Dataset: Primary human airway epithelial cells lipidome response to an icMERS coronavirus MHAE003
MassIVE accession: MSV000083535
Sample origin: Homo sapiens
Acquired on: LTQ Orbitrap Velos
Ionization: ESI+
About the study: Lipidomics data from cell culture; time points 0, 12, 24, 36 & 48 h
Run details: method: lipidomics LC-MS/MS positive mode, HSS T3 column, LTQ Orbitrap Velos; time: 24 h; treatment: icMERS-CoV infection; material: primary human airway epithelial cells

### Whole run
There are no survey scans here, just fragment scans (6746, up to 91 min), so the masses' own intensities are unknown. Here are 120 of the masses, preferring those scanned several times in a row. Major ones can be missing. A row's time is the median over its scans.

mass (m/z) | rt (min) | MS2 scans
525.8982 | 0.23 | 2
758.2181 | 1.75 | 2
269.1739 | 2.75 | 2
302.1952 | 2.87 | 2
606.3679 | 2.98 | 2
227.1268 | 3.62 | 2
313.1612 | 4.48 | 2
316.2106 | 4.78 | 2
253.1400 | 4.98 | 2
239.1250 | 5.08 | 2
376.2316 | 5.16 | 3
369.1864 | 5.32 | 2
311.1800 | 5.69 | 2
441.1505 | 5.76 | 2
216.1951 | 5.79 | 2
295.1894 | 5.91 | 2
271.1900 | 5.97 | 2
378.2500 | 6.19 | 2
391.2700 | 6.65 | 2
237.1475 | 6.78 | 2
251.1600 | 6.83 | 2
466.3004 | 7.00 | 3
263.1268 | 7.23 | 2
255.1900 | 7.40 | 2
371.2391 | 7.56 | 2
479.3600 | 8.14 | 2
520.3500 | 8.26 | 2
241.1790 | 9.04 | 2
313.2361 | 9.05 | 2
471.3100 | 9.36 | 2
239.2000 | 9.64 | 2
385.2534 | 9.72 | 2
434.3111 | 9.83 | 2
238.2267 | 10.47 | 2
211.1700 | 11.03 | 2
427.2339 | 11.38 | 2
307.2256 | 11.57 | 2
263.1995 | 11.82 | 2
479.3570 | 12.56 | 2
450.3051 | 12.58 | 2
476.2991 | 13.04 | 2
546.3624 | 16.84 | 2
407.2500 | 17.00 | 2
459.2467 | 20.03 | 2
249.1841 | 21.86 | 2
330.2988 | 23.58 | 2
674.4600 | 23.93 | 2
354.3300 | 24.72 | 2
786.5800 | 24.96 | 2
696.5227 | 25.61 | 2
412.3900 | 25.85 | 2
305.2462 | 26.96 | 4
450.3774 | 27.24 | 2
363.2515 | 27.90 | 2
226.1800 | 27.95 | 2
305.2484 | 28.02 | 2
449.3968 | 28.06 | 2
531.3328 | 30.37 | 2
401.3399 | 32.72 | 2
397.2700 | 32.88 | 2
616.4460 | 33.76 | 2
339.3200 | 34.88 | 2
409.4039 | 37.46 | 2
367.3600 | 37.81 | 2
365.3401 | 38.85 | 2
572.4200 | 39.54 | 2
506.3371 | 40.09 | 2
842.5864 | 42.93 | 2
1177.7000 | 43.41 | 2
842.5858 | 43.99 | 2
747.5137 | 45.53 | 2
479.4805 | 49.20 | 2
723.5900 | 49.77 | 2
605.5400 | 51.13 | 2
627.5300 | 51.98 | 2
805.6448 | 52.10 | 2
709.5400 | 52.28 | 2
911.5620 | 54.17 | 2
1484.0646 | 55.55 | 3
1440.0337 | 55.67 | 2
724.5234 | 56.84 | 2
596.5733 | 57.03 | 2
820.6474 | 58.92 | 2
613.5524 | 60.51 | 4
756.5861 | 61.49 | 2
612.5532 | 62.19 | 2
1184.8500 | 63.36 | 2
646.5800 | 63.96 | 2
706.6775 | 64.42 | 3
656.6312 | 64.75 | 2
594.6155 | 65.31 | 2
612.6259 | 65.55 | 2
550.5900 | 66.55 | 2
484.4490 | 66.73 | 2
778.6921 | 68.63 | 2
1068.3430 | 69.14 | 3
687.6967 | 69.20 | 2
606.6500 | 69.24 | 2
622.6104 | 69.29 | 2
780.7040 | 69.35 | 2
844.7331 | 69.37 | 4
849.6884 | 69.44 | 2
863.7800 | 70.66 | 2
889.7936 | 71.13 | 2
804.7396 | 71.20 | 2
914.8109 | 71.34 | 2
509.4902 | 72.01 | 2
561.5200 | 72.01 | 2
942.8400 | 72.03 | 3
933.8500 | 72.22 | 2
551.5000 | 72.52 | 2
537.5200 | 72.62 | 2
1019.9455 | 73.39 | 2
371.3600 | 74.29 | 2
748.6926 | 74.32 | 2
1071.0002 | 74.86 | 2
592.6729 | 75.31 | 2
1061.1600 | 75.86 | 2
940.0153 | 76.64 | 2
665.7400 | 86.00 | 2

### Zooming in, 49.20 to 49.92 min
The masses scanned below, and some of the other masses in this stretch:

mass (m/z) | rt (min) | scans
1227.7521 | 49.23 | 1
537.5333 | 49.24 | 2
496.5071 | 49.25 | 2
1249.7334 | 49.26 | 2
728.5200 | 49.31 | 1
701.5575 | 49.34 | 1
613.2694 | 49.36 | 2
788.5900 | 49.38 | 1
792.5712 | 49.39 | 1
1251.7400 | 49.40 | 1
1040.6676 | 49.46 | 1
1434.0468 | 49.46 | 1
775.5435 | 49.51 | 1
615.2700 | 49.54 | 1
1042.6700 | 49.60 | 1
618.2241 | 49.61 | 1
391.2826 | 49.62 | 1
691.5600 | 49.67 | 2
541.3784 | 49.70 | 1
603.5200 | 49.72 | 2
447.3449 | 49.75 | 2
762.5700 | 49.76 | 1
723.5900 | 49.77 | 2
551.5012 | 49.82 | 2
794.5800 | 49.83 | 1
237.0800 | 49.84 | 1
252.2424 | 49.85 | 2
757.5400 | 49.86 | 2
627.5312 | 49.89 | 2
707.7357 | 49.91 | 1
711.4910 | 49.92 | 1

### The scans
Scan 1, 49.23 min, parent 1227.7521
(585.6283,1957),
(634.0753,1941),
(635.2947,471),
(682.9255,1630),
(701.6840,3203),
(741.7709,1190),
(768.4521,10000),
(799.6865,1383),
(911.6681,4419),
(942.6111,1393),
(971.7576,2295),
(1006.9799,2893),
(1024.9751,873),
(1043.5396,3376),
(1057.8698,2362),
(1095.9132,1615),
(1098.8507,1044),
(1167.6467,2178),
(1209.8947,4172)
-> Tentatively CCCCCCCCCCCCCC=CC(O)C(COC1OC(CO)C(OC2OC(CO)C(OC3OC(CO)C(O)C(O)C3NC(C)=O)C(OC3OC(CO)C(O)C(O)C3O)C2O)C(O)C1O)NC(=O)CCCCCCCCCCCCCCC or a related isomer (C60H110N2O23, [M+H]+). Another ion of the same compound would help confirm this.
Peaks:
768.4521: C33H70NO18+
942.6111: C50H88NO15+
1043.5396: C47H83N2O23+

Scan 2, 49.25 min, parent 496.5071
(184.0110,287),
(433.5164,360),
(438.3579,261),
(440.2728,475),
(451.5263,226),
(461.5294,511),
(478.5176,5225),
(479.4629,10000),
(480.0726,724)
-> Best ion formula, uncertain: C32H66NO2+. Another ion of the same compound would help confirm this. Some main peaks are unassigned, so the spectrum may be mixed.

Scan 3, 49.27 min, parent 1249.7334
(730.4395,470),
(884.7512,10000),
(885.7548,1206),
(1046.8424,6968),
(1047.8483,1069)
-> Appears at about the same time as scan 1, and the two masses fit one molecule, C60H110N2O23, as [M+H]+ there and [M+Na]+ here. Tentatively CCCCCCCCCCCCCC=CC(O)C(COC1OC(CO)C(OC2OC(CO)C(OC3OC(CO)C(O)C(O)C3NC(C)=O)C(OC3OC(CO)C(O)C(O)C3O)C2O)C(O)C1O)NC(=O)CCCCCCCCCCCCCCC or a related isomer (C60H110N2O23, [M+Na]+). This scan alone may not settle the call.

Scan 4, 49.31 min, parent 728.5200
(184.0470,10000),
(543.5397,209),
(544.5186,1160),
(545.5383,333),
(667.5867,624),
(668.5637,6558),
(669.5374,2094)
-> Best ion formula, uncertain: C40H75NO8P+. This scan alone may not settle the call. Some main peaks are unassigned, so the spectrum may be mixed.

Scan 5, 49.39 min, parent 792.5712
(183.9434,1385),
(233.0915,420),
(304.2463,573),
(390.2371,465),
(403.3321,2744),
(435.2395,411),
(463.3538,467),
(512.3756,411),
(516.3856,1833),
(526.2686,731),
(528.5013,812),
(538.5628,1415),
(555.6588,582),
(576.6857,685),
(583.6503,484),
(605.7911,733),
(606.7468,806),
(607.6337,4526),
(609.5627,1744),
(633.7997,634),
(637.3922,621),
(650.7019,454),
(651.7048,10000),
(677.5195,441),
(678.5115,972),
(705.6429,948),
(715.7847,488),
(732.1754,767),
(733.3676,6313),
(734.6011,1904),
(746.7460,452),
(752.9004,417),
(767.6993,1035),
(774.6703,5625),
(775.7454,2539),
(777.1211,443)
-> Best ion formula, uncertain: C42H83NO10P+. Some main peaks are unassigned, so the spectrum may be mixed.

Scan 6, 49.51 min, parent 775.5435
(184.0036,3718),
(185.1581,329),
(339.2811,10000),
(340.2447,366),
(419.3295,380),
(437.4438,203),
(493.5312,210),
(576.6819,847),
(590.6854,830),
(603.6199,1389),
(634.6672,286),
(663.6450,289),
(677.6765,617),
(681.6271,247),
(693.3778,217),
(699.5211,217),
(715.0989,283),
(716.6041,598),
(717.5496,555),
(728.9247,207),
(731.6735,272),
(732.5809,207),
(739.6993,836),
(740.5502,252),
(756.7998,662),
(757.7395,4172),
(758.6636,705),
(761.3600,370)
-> Ion C42H80O10P+, likely [M+H]+ of C42H79O10P; structure open.

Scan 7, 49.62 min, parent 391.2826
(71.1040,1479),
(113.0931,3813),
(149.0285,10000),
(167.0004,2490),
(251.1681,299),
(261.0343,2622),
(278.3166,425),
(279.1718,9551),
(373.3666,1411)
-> Best ion formula, uncertain: C24H39O4+. This scan alone may not settle the call. Some main peaks are unassigned, so the spectrum may be mixed.

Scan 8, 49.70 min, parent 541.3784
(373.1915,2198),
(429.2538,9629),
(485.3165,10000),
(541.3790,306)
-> Best ion formula, uncertain: C34H54O3P+.
Peaks:
373.1915: C22H30O3P+
429.2538: C26H38O3P+
485.3165: C30H46O3P+
541.3790: C34H54O3P+ precursor

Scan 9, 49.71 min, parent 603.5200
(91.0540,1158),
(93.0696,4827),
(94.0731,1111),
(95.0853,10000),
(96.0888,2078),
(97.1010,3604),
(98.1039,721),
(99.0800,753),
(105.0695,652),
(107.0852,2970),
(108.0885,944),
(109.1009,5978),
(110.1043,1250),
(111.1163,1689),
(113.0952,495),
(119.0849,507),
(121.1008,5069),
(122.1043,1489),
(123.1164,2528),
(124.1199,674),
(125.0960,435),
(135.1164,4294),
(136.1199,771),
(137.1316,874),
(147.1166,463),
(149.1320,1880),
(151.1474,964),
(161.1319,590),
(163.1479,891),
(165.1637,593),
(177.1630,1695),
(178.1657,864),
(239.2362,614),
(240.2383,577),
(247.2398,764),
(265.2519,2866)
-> Small ions: 165.1637 C12H21+, 163.1479 C12H19+, 161.1319 C12H17+, 151.1474 C11H19+, 149.1320 C11H17+, 137.1316 C10H17+, 135.1164 C10H15+, 123.1164 C9H15+, 121.1008 C9H13+, 119.0849 C9H11+, 111.1163 C8H15+, 109.1009 C8H13+, 107.0852 C8H11+, 105.0695 C8H9+, 97.1010 C7H13+, 95.0853 C7H11+, 93.0696 C7H9+, 91.0540 C7H7+. Ranked ion formulas (unconfirmed): C41H67N2O+, score 0.17; C35H71O7+, score 0.12.

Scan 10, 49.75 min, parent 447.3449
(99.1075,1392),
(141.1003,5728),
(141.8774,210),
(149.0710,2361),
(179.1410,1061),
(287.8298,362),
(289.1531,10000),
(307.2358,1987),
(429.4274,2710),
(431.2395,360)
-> Best ion formula, uncertain: C28H47O4+. This scan alone may not settle the call. Some main peaks are unassigned, so the spectrum may be mixed.

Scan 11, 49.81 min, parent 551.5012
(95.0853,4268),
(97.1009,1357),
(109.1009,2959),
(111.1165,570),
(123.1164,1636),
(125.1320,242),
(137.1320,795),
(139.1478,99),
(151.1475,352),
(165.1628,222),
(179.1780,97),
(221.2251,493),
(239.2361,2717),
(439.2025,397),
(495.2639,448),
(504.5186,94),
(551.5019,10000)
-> The ion is C35H67O4+. Class: Glycerolipids.
Peaks:
95.0853: C7H11+
97.1009: C7H13+
109.1009: C8H13+
111.1165: C8H15+
123.1164: C9H15+
125.1320: C9H17+
137.1320: C10H17+
151.1475: C11H19+
165.1628: C12H21+
221.2251: C16H29+
239.2361: C16H31O+
551.5019: C35H67O4+ precursor

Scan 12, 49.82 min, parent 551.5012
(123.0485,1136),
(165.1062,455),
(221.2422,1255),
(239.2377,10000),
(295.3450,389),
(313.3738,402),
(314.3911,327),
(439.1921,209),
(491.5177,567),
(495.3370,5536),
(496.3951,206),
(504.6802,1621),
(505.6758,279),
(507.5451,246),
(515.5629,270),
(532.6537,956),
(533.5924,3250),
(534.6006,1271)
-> Best ion formula, uncertain: C35H67O4+.

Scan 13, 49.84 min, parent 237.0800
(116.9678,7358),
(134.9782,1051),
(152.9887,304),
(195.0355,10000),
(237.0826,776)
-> Likely inorganic or metal-containing ion.

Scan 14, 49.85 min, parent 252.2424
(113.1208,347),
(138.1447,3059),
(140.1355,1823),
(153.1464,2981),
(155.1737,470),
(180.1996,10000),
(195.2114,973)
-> The ion is C15H30N3+. This scan alone may not settle the call. Some main peaks are unassigned, so the spectrum may be mixed.

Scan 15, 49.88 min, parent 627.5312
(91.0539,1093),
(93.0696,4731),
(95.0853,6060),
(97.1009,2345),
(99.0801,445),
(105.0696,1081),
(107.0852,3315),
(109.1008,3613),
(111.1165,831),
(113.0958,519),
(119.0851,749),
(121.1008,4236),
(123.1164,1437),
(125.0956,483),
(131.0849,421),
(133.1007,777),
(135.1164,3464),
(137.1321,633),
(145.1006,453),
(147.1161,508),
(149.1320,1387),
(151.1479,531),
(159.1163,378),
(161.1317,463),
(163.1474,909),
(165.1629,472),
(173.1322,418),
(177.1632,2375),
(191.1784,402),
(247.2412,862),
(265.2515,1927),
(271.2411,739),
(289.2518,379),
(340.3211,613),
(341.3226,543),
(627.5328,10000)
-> Ion C41H71O4+, likely [M+H-H2O]+ of C41H72O5; structure open. Class: Glycerolipids.
Peaks:
91.0539: C7H7+
93.0696: C7H9+
95.0853: C7H11+
97.1009: C7H13+
99.0801: C6H11O+
105.0696: C8H9+
107.0852: C8H11+
109.1008: C8H13+
111.1165: C8H15+
113.0958: C7H13O+
119.0851: C9H11+
121.1008: C9H13+
123.1164: C9H15+
125.0956: C8H13O+
131.0849: C10H11+
133.1007: C10H13+
135.1164: C10H15+
137.1321: C10H17+
145.1006: C11H13+
147.1161: C11H15+
149.1320: C11H17+
151.1479: C11H19+
159.1163: C12H15+
161.1317: C12H17+
163.1474: C12H19+
165.1629: C12H21+
173.1322: C13H17+
177.1632: C13H21+
191.1784: C14H23+
247.2412: C18H31+
265.2515: C18H33O+
271.2411: C20H31+
289.2518: C20H33O+
627.5328: C41H71O4+ precursor

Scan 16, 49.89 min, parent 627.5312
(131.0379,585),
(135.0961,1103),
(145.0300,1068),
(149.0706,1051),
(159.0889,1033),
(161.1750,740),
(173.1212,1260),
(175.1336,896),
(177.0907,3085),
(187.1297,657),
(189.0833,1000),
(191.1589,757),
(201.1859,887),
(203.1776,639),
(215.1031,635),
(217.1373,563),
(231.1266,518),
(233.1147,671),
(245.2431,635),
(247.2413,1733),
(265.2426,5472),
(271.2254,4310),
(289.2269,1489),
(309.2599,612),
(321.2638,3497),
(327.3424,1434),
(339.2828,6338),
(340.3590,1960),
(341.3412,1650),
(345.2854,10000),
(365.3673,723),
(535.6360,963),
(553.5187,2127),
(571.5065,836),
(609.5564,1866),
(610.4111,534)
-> Best ion formula, uncertain: C41H71O4+. Some main peaks are unassigned, so the spectrum may be mixed.

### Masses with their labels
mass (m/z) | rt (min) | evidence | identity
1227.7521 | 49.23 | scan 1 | tentatively CCCCCCCCCCCCCC=CC(O)C(COC1OC(CO)C(OC2OC(CO)C(OC3OC(CO)C(O)C(O)C3NC(C)=O)C(OC3OC(CO)C(O)C(O)C3O)C2O)C(O)C1O)NC(=O)CCCCCCCCCCCCCCC or an isomer, C60H110N2O23 [M+H]+
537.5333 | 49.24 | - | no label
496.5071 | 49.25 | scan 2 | tentatively C32H66NO2+ (the spectrum may be mixed)
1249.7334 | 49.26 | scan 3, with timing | probably [M+Na]+ of the molecule that gives 1227.7521 (C60H110N2O23)
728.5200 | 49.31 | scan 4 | tentatively C40H75NO8P+ (the spectrum may be mixed)
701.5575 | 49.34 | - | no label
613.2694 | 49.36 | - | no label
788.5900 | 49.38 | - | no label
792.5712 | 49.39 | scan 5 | tentatively C42H83NO10P+ (the spectrum may be mixed)
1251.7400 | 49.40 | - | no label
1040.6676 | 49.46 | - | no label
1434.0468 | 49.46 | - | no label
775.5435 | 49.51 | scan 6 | probably C42H79O10P [M+H]+
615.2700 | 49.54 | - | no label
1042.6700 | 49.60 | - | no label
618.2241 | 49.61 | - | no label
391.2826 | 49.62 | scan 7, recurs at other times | tentatively C24H39O4+ (the spectrum may be mixed) (perhaps background, or a peak's tail)
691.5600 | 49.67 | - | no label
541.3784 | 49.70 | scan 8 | tentatively C34H54O3P+
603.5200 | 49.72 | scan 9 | no label
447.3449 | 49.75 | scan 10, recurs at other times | tentatively C28H47O4+ (the spectrum may be mixed) (perhaps background, or a peak's tail)
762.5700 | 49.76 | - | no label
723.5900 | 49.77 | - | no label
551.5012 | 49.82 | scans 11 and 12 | C35H67O4+
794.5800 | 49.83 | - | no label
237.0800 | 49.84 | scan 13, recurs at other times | probably an inorganic or metal-containing ion (perhaps background, or a peak's tail)
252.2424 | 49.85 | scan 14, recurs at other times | probably C15H30N3+ (the spectrum may be mixed) (perhaps background, or a peak's tail)
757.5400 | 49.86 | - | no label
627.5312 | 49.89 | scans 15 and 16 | probably C41H72O5 [M+H-H2O]+
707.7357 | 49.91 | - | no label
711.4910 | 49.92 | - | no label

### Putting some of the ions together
- At 49.23 min, 2 masses probably come from one molecule, tentatively CCCCCCCCCCCCCC=CC(O)C(COC1OC(CO)C(OC2OC(CO)C(OC3OC(CO)C(O)C(O)C3NC(C)=O)C(OC3OC(CO)C(O)C(O)C3O)C2O)C(O)C1O)NC(=O)CCCCCCCCCCCCCCC or an isomer (C60H110N2O23): 1227.7521 [M+H]+ and 1249.7334 [M+Na]+.